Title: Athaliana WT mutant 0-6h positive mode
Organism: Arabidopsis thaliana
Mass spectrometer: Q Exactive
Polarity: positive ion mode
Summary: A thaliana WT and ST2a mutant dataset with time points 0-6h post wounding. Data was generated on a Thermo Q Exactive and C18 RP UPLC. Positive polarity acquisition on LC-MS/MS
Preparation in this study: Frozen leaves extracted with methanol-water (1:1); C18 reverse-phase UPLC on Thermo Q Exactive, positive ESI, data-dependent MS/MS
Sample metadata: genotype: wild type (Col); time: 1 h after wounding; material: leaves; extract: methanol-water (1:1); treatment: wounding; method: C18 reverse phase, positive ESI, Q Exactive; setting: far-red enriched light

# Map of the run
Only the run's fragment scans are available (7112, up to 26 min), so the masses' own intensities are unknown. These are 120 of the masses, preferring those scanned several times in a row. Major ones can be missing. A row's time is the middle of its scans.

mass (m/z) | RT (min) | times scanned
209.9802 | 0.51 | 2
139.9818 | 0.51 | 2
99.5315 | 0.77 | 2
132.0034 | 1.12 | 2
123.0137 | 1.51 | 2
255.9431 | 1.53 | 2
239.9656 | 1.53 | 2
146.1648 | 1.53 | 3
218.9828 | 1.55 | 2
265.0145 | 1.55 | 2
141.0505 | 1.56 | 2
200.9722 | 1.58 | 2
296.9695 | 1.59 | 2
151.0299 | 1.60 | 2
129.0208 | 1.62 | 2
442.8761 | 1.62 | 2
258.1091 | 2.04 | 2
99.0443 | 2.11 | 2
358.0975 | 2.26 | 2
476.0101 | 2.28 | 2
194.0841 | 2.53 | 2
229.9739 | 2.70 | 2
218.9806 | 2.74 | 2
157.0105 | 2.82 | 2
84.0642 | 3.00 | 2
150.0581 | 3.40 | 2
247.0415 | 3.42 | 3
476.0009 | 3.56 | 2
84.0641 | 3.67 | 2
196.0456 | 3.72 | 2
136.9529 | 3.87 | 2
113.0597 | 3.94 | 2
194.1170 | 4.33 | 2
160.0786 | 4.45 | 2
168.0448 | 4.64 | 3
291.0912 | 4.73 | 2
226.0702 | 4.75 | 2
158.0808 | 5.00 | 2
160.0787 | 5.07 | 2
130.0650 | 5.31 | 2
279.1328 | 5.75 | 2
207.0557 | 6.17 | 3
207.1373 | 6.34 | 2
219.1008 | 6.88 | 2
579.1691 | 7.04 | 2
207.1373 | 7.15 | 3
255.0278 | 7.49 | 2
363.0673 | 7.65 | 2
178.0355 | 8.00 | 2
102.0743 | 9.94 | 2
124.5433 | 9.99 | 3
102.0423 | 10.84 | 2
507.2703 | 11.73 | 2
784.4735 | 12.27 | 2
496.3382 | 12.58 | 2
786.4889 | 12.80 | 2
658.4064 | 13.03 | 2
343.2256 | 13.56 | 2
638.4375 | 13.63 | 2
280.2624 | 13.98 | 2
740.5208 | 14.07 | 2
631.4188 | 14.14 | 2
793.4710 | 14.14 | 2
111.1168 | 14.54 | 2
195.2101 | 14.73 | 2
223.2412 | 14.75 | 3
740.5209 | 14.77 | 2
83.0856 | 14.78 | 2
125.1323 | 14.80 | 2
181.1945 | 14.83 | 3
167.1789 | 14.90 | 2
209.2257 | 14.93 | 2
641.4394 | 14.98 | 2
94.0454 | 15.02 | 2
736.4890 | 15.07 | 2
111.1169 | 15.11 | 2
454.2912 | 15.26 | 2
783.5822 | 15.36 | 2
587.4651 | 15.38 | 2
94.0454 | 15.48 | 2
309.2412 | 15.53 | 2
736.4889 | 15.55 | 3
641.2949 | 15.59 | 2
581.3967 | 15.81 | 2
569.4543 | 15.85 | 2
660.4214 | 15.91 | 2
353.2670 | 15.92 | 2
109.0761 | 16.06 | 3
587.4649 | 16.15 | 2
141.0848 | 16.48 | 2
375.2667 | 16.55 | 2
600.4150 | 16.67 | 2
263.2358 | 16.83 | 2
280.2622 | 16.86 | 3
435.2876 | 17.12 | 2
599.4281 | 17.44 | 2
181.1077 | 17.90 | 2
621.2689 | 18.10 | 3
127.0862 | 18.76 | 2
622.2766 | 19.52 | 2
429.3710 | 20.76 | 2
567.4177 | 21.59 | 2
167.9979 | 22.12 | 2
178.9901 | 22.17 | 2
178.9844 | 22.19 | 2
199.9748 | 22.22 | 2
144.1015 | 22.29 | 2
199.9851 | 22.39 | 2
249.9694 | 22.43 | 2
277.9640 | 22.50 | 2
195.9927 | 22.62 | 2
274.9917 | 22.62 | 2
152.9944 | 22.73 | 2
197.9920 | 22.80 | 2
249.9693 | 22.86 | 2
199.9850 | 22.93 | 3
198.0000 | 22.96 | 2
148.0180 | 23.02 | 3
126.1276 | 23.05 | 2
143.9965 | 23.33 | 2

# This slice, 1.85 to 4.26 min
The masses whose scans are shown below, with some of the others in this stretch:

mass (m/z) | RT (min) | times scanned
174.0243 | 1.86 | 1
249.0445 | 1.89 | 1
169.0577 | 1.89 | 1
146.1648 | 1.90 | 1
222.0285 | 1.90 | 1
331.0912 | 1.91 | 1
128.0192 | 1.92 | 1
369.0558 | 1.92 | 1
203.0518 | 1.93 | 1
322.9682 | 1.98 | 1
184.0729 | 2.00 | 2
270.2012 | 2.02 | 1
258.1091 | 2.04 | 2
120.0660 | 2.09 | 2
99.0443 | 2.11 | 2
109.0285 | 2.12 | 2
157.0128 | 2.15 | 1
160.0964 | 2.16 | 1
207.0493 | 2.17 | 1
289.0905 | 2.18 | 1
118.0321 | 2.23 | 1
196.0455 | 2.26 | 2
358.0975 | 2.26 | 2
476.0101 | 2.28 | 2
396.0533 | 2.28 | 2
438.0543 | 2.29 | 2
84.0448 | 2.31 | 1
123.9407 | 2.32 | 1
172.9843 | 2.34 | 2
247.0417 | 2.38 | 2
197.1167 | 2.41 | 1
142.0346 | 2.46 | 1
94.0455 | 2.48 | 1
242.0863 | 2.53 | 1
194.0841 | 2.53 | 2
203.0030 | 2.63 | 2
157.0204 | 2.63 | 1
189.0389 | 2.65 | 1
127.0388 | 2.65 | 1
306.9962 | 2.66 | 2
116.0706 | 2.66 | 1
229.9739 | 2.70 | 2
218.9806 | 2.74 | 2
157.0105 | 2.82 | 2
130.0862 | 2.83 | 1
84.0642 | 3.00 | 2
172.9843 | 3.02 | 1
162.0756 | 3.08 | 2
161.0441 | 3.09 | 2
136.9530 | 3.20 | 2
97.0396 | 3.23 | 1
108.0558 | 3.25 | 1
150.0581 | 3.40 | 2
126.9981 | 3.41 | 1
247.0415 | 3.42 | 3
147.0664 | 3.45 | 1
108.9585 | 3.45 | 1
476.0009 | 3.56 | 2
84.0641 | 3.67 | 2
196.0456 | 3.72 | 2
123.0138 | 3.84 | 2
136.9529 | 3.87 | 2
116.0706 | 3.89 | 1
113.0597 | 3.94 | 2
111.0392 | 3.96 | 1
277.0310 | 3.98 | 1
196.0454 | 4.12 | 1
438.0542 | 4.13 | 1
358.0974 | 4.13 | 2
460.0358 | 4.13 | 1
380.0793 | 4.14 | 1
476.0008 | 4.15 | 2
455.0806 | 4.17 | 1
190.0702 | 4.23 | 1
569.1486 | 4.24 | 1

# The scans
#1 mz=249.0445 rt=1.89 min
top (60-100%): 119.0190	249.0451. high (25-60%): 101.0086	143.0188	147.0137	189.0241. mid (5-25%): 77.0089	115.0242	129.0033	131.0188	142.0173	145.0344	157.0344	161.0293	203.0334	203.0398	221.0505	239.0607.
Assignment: Precursor loses CO to 221.0505, CH2O2 to 203.0398, C2H4O2 to 189.0241.

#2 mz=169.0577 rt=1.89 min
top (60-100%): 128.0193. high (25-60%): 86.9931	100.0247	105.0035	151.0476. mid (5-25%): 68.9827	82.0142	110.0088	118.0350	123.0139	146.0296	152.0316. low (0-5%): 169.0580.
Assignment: [M+Na]+ of C5H10N2O3; a weak lead is Glutamine, NC(=O)CCC(N)C(=O)O or something close to it. Confidence 0.59.
Annotated peaks:
169.0580 C5H10N2NaO3+ precursor
152.0316 C5H7NNaO3+ (NH3 lost)
151.0476 C5H8N2NaO2+ (H2O lost)
Possible structures for C5H10N2O3 [M+Na]+ (probability):
Glutamine, NC(=O)CCC(N)C(=O)O: 0.29
Isoglutamine, NC(=O)C(N)CCC(=O)O: 0.04
none of these: 0.67

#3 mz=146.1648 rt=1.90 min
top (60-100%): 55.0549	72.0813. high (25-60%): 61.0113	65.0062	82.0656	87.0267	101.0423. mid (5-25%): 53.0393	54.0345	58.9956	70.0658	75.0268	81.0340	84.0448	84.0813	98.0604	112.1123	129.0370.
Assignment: Likely spermidine, NCCCCNCCCN (C7H19N3, [M+H]+). Much of the strong signal is not assigned to this ion.

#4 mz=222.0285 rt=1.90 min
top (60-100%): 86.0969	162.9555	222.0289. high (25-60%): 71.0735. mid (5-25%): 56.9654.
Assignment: [M+K]+ of C5H14NO4P; best candidate, uncertain: Phosphocholine, C[N+](C)(C)CCOP(=O)([O-])O. Confidence 0.57.
Annotated peaks:
222.0289 C5H14KNO4P+ precursor
162.9555 C2H5KO4P+ (C3H9N lost)
86.0969 C5H12N+
Possible structures for C5H14NO4P [M+K]+ (probability):
Phosphocholine, C[N+](C)(C)CCOP(=O)([O-])O: 0.57
none of these: 0.43

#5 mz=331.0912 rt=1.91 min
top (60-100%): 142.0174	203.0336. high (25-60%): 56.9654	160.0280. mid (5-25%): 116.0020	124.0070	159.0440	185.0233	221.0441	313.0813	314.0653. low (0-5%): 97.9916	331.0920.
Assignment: Likely calcium adduct ion: CaC10H19N4O6+. Confidence 0.59.

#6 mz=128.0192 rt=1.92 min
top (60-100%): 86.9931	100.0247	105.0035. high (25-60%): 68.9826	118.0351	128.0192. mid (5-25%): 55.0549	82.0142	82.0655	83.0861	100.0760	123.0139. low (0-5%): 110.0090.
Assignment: Likely magnesium adduct ion: MgC3H6NO3+. Confidence 0.73.

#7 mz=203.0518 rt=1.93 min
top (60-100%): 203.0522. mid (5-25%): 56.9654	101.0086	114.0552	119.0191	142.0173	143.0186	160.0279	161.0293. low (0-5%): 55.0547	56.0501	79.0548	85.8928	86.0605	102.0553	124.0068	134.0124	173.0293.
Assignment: Ion formula probably C6H12NaO6+. This scan alone may not settle the call.

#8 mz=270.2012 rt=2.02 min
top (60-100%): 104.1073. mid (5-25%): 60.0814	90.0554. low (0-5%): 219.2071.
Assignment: Small ions: 104.1073 C5H14NO+, 60.0814 C3H10N+.

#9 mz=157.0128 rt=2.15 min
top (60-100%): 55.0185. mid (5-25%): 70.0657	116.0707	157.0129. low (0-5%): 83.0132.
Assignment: Small ions: 55.0185 C3H3O+.

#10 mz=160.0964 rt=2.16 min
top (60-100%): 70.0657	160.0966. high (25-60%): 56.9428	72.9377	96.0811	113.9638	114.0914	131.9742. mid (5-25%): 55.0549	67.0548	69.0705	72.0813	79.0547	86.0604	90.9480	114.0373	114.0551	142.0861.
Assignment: C7H14NO3+; most likely C7H13NO3 as [M+H]+. No structure assigned. Confidence 0.86.
Annotated peaks:
160.0966 C7H14NO3+ precursor
142.0861 C7H12NO2+ (H2O lost)
114.0914 C6H12NO+ (CH2O2 lost)
114.0551 C5H8NO2+ (C2H6O lost)
96.0811 C6H10N+ (CH2O2 + H2O lost)
86.0604 C4H8NO+ (C3H6O2 lost)
79.0547 C6H7+
72.0813 C4H10N+ (C3H4O3 lost)
70.0657 C4H8N+ (C3H6O3 lost)
69.0705 C5H9+ (C2H5NO3 lost)
67.0548 C5H7+ (C2H7NO3 lost)
55.0549 C4H7+
Possible structures for C7H13NO3 [M+H]+ (probability):
Medicanine, O=C(O)C1CCN1CCCO: 0.39
1-(2-hydroxyethyl)pyrrolidine-2-carboxylic acid, O=C(O)C1CCCN1CCO: 0.06
1-(1-hydroxyethyl)pyrrolidine-2-carboxylic acid, CC(O)N1CCCC1C(=O)O: 0.05
none of these: 0.50

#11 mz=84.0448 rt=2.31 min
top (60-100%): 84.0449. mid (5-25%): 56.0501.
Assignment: Ion formula probably C4H6NO+. Confidence 0.83.
Annotated peaks:
84.0449 C4H6NO+ precursor
56.0501 C3H6N+ (CO lost)

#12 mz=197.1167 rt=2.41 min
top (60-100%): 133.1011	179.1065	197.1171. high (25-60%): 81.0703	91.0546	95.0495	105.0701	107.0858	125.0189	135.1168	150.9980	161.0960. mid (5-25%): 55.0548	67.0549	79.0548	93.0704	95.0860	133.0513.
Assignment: C11H17O3+; most likely C11H16O3 as [M+H]+. No structure assigned. Confidence 0.86.
Annotated peaks:
197.1171 C11H17O3+ precursor
179.1065 C11H15O2+ (H2O lost)
161.0960 C11H13O+ (2 H2O lost)
135.1168 C10H15+ (CH2O3 lost)
133.1011 C10H13+ (CH2O2 + H2O lost)
107.0858 C8H11+ (C3H6O3 lost)
105.0701 C8H9+ (C3H8O3 lost)
95.0860 C7H11+
95.0495 C6H7O+
93.0704 C7H9+
91.0546 C7H7+
81.0703 C6H9+
79.0548 C6H7+
67.0549 C5H7+
55.0548 C4H7+
Possible structures for C11H16O3 [M+H]+ (probability):
Loliolide, CC1(C)CC(O)CC2(C)OC(=O)C=C12: 0.27
8-ethyl-9-hydroxy-4-oxatricyclo[5.2.1.02,6]decan-3-one, CCC1C(O)C2CC1C1COC(=O)C21: 0.05
2-hydroxy-8-methyl-10-oxatricyclo[5.4.0.04,8]undecan-9-one, CC12C(=O)OCC3C(O)CC1CCC32: 0.04
8-hydroxy-5,5-dimethyl-4-oxatricyclo[5.2.1.02,6]decan-3-one, CC1(C)OC(=O)C2C3CC(O)C(C3)C21: 0.03
none of these: 0.61

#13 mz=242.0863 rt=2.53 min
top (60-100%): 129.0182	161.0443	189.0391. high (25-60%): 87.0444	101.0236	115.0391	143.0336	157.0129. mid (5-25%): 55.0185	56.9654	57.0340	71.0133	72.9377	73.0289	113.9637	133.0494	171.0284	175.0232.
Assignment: C7H16NO8+; most likely C7H12O8 as [M+NH4]+. No structure assigned. Confidence 1.00.
Annotated peaks:
189.0391 C7H9O6+ (2 H2O + NH3 lost)
175.0232 C6H7O6+
171.0284 C7H7O5+
161.0443 C6H9O5+
157.0129 C6H5O5+
143.0336 C6H7O4+
133.0494 C5H9O4+
129.0182 C5H5O4+
115.0391 C5H7O3+
101.0236 C4H5O3+
87.0444 C4H7O2+
73.0289 C3H5O2+
71.0133 C3H3O2+
57.0340 C3H5O+
55.0185 C3H3O+

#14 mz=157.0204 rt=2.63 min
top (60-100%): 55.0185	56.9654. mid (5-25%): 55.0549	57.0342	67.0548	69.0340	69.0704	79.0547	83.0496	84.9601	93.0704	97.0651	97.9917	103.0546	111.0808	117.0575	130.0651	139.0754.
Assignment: Small ions: 83.0496 C5H7O+, 79.0547 C6H7+.

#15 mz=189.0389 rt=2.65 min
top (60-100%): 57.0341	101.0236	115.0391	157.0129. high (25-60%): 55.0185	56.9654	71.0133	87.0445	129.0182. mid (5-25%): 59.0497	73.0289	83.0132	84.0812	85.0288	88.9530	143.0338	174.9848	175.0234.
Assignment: Best formula C7H8O6 as [M+H]+; not identified further.
Annotated peaks:
175.0234 C6H7O6+ (CH2 lost)
157.0129 C6H5O5+ (CH4O lost)
143.0338 C6H7O4+ (CH2O2 lost)
129.0182 C5H5O4+ (C2H4O2 lost)
115.0391 C5H7O3+ (C2H2O3 lost)
101.0236 C4H5O3+ (C3H4O3 lost)
87.0445 C4H7O2+
85.0288 C4H5O2+
83.0132 C4H3O2+
73.0289 C3H5O2+
71.0133 C3H3O2+
59.0497 C3H7O+
57.0341 C3H5O+
55.0185 C3H3O+

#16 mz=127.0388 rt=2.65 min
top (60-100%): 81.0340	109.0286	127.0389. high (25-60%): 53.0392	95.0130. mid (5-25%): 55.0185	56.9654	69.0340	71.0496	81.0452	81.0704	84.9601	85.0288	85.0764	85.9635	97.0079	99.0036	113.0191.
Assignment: Ion formula C6H7O3+; adduct and structure open. Confidence 0.99.
Annotated peaks:
127.0389 C6H7O3+ precursor
109.0286 C6H5O2+ (H2O lost)
95.0130 C5H3O2+ (CH4O lost)
85.0288 C4H5O2+ (C2H2O lost)
81.0340 C5H5O+ (CH2O2 lost)
71.0496 C4H7O+ (C2O2 lost)
69.0340 C4H5O+ (C2H2O2 lost)
55.0185 C3H3O+ (C3H4O2 lost)
53.0392 C4H5+ (C2H2O3 lost)

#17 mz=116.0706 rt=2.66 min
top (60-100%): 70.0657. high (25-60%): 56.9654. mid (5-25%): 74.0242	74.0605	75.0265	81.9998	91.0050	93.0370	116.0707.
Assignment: C5H10NO2+; most likely C5H9NO2 as [M+H]+. No structure assigned. Confidence 0.94.
Annotated peaks:
116.0707 C5H10NO2+ precursor
74.0605 C3H8NO+ (C2H2O lost)
74.0242 C2H4NO2+ (C3H6 lost)
70.0657 C4H8N+ (CH2O2 lost)
Possible structures for C5H9NO2 [M+H]+ (probability):
Allylglycine, C=CCC(N)C(=O)O: 0.11
Proline, O=C(O)C1CCCN1: 0.08
3-amino-5-methyloxolan-2-one, CC1CC(N)C(=O)O1: 0.04
none of these: 0.77

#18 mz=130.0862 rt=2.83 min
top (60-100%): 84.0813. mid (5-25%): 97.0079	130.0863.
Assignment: C6H12NO2+; most likely C6H11NO2 as [M+H]+. No structure assigned. Confidence 0.95.
Annotated peaks:
130.0863 C6H12NO2+ precursor
84.0813 C5H10N+ (CH2O2 lost)
Possible structures for C6H11NO2 [M+H]+ (probability):
Pipecolic acid, O=C(O)C1CCCCN1: 0.47
N-Methyl-L-proline, CN1CCCC1C(=O)O: 0.04
none of these: 0.49

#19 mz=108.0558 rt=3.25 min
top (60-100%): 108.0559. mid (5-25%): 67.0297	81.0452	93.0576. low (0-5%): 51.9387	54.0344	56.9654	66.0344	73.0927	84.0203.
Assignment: Ion formula C5H6N3+; adduct and structure open. Confidence 0.98.
Annotated peaks:
108.0559 C5H6N3+ precursor
81.0452 C4H5N2+ (HCN lost)
67.0297 C3H3N2+ (C2H3N lost)
66.0344 C4H4N+ (CH2N2 lost)
54.0344 C3H4N+ (C2H2N2 lost)

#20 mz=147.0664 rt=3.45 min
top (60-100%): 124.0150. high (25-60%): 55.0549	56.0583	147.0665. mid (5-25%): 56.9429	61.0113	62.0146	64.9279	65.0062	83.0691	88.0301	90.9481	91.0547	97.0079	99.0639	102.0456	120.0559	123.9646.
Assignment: Ion formula C6H12NOS+; adduct and structure open. The selected precursor is its M+1 isotope peak.

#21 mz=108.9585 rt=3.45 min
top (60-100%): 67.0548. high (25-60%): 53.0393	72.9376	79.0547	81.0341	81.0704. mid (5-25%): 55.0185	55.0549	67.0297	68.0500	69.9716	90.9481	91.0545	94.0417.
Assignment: Precursor loses H2O to 90.9481, 2 H2O to 72.9376.

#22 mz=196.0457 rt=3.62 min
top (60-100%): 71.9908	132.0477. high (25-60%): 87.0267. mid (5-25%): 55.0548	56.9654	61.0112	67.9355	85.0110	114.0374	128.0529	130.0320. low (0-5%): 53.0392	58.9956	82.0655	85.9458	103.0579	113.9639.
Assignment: C6H14NO2S2+; most likely C6H13NO2S2 as [M+H]+. No structure assigned. Confidence 0.97.
Annotated peaks:
132.0477 C5H10NOS+ (CH4OS lost)
130.0320 C5H8NOS+
128.0529 C6H10NS+
114.0374 C5H8NS+
103.0579 C5H11S+ (CH3NO2S lost)
87.0267 C4H7S+
85.0110 C4H5S+
82.0655 C5H8N+
71.9908 C2H2NS+
61.0112 C2H5S+
58.9956 C2H3S+
55.0548 C4H7+
53.0392 C4H5+

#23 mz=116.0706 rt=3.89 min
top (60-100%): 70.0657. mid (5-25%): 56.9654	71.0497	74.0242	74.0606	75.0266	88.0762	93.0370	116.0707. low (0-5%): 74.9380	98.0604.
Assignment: C5H10NO2+; most likely C5H9NO2 as [M+H]+. No structure assigned. Confidence 0.96.
Annotated peaks:
116.0707 C5H10NO2+ precursor
98.0604 C5H8NO+ (H2O lost)
88.0762 C4H10NO+ (CO lost)
74.0606 C3H8NO+ (C2H2O lost)
74.0242 C2H4NO2+ (C3H6 lost)
71.0497 C4H7O+ (CH3NO lost)
70.0657 C4H8N+ (CH2O2 lost)
Possible structures for C5H9NO2 [M+H]+ (probability):
Allylglycine, C=CCC(N)C(=O)O: 0.11
Proline, O=C(O)C1CCCN1: 0.08
3-amino-5-methyloxolan-2-one, CC1CC(N)C(=O)O1: 0.04
none of these: 0.77

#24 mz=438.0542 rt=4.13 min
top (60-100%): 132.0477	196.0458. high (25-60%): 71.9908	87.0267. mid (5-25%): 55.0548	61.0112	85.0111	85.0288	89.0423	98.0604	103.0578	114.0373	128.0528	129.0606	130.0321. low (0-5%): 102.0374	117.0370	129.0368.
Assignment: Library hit: Glucoraphanin; C12H23NO10S3; [M+H]+; CS(=O)CCCCC(=NOS(=O)(=O)O)SC1OC(CO)C(O)C(O)C1O.
Annotated peaks:
132.0477 C5H10NOS+
130.0321 C5H8NOS+
129.0368 C6H9OS+
128.0528 C6H10NS+
117.0370 C5H9OS+
114.0373 C5H8NS+
103.0578 C5H11S+
102.0374 C4H8NS+
98.0604 C5H8NO+
89.0423 C4H9S+
87.0267 C4H7S+
85.0288 C4H5O2+
85.0111 C4H5S+
71.9908 C2H2NS+
61.0112 C2H5S+
55.0548 C4H7+

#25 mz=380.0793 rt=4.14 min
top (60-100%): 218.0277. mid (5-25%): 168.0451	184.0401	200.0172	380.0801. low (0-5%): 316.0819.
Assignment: C12H23NNaO7S2+; most likely C12H23NO7S2 as [M+Na]+. No structure assigned. Confidence 0.99.
Annotated peaks:
380.0801 C12H23NNaO7S2+ precursor
316.0819 C11H19NNaO6S+ (CH4OS lost)
Possible structures for C12H23NO7S2 [M+Na]+ (probability):
CS(=O)CCCCC(=NO)SC1OC(CO)C(O)C(O)C1O: 0.47
none of these: 0.53

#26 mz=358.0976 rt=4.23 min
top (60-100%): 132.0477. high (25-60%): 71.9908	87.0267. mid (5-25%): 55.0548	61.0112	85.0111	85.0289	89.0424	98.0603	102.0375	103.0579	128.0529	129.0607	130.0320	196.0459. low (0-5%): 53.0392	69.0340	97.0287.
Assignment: Comes out with scan 25, and the two masses fit one molecule, C12H23NO7S2, as [M+Na]+ there and [M+H]+ here. Level 3: C12H23NO7S2 | [M+H]+ | CS(=O)CCCCC(=NO)SC1OC(CO)C(O)C(O)C1O or isomer.
Annotated peaks:
132.0477 C5H10NOS+
130.0320 C5H8NOS+
128.0529 C6H10NS+
103.0579 C5H11S+
102.0375 C4H8NS+
98.0603 C5H8NO+
97.0287 C5H5O2+
87.0267 C4H7S+
85.0111 C4H5S+
61.0112 C2H5S+

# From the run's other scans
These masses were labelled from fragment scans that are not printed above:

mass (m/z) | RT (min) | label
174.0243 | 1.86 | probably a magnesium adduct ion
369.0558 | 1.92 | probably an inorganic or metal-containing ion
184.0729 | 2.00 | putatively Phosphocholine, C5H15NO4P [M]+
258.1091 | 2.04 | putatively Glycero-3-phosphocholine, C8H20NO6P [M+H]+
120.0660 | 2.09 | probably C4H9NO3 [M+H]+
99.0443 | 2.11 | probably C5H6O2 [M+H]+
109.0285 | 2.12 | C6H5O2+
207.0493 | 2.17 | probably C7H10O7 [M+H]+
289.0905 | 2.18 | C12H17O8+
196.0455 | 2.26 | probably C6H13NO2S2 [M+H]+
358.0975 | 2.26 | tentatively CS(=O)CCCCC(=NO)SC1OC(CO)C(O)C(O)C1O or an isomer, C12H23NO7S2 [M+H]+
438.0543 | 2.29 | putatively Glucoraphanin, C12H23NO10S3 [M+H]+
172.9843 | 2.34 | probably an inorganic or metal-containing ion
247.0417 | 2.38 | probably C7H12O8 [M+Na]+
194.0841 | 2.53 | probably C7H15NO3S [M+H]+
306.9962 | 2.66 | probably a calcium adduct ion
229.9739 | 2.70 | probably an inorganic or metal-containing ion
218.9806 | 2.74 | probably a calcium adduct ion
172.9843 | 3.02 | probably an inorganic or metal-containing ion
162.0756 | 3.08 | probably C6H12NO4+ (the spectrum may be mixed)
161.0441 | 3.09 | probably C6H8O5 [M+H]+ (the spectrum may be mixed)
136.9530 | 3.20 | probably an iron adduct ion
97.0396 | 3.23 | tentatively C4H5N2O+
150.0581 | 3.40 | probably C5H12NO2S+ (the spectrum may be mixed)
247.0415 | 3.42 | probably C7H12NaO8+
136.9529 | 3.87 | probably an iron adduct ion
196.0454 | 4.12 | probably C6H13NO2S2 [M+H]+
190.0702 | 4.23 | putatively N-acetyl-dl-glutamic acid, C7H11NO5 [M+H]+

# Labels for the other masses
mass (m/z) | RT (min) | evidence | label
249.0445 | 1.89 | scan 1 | not assigned
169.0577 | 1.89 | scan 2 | tentatively Glutamine or an isomer, C5H10N2O3 [M+Na]+
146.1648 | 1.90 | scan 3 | likely spermidine, C7H19N3 [M+H]+ (the spectrum may be mixed)
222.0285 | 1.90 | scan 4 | tentatively Phosphocholine, C5H14NO4P [M+K]+
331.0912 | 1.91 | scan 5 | probably a calcium adduct ion
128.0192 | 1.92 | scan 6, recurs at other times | probably a magnesium adduct ion (perhaps background, or a peak's tail)
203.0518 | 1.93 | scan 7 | tentatively C6H12NaO6+
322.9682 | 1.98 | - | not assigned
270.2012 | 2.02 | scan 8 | not assigned
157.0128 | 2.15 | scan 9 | not assigned
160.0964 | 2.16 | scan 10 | probably C7H13NO3 [M+H]+
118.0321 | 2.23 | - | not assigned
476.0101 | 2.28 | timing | probably [M+K]+ of the molecule that gives 438.0543 (putatively Glucoraphanin)
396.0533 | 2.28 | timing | probably [M+K]+ of the molecule that gives 358.0975 (tentatively CS(=O)CCCCC(=NO)SC1OC(CO)C(O)C(O)C1O or an isomer)
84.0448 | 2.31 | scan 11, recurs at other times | tentatively C4H6NO+ (perhaps background, or a peak's tail)
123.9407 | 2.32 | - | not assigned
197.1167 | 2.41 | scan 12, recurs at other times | probably C11H16O3 [M+H]+ (perhaps background, or a peak's tail)
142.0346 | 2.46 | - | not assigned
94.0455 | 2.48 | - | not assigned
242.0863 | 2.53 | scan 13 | probably C7H12O8 [M+NH4]+
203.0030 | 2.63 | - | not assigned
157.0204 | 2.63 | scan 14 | not assigned
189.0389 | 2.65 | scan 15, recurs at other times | probably C7H8O6 [M+H]+ (perhaps background, or a peak's tail)
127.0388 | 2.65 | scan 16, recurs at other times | C6H7O3+ (perhaps background, or a peak's tail)
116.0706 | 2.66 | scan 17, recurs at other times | probably C5H9NO2 [M+H]+ (perhaps background, or a peak's tail)
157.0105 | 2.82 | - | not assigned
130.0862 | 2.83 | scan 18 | probably C6H11NO2 [M+H]+
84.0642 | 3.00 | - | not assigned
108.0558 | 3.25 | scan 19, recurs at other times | C5H6N3+ (perhaps background, or a peak's tail)
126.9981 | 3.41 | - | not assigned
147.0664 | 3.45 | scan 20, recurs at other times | perhaps an isotope peak of C6H12NOS+ (perhaps background, or a peak's tail)
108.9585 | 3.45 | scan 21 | not assigned
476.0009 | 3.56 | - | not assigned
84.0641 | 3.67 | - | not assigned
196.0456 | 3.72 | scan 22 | probably C6H13NO2S2 [M+H]+
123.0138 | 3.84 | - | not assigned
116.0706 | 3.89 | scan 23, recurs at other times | probably C5H9NO2 [M+H]+ (perhaps background, or a peak's tail)
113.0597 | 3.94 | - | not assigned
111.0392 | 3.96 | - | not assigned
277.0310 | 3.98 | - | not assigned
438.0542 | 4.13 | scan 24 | putatively Glucoraphanin, C12H23NO10S3 [M+H]+
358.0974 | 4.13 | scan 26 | tentatively CS(=O)CCCCC(=NO)SC1OC(CO)C(O)C(O)C1O or an isomer, C12H23NO7S2 [M+H]+
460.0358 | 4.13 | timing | probably [M+Na]+ of the molecule that gives 438.0542 (putatively Glucoraphanin)
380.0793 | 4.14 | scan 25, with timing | probably [M+Na]+ of the molecule that gives 358.0974 (tentatively CS(=O)CCCCC(=NO)SC1OC(CO)C(O)C(O)C1O or an isomer)
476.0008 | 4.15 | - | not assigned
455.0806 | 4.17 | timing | probably [M+NH4]+ of the molecule that gives 438.0542 (putatively Glucoraphanin)
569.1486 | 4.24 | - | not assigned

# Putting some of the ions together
- At 2.26 min, 2 masses probably come from one molecule, tentatively CS(=O)CCCCC(=NO)SC1OC(CO)C(O)C(O)C1O or an isomer (C12H23NO7S2): 358.0975 [M+H]+ and 396.0533 [M+K]+.
- At 2.29 min, 2 masses probably come from one molecule, putatively Glucoraphanin (C12H23NO10S3): 438.0543 [M+H]+ and 476.0101 [M+K]+.
- At 4.13 min, 3 masses probably come from one molecule, putatively Glucoraphanin (C12H23NO10S3): 438.0542 [M+H]+, 460.0358 [M+Na]+ and 455.0806 [M+NH4]+.
- At 4.13 min, 2 masses probably come from one molecule, tentatively CS(=O)CCCCC(=NO)SC1OC(CO)C(O)C(O)C1O or an isomer (C12H23NO7S2): 358.0974 [M+H]+ and 380.0793 [M+Na]+.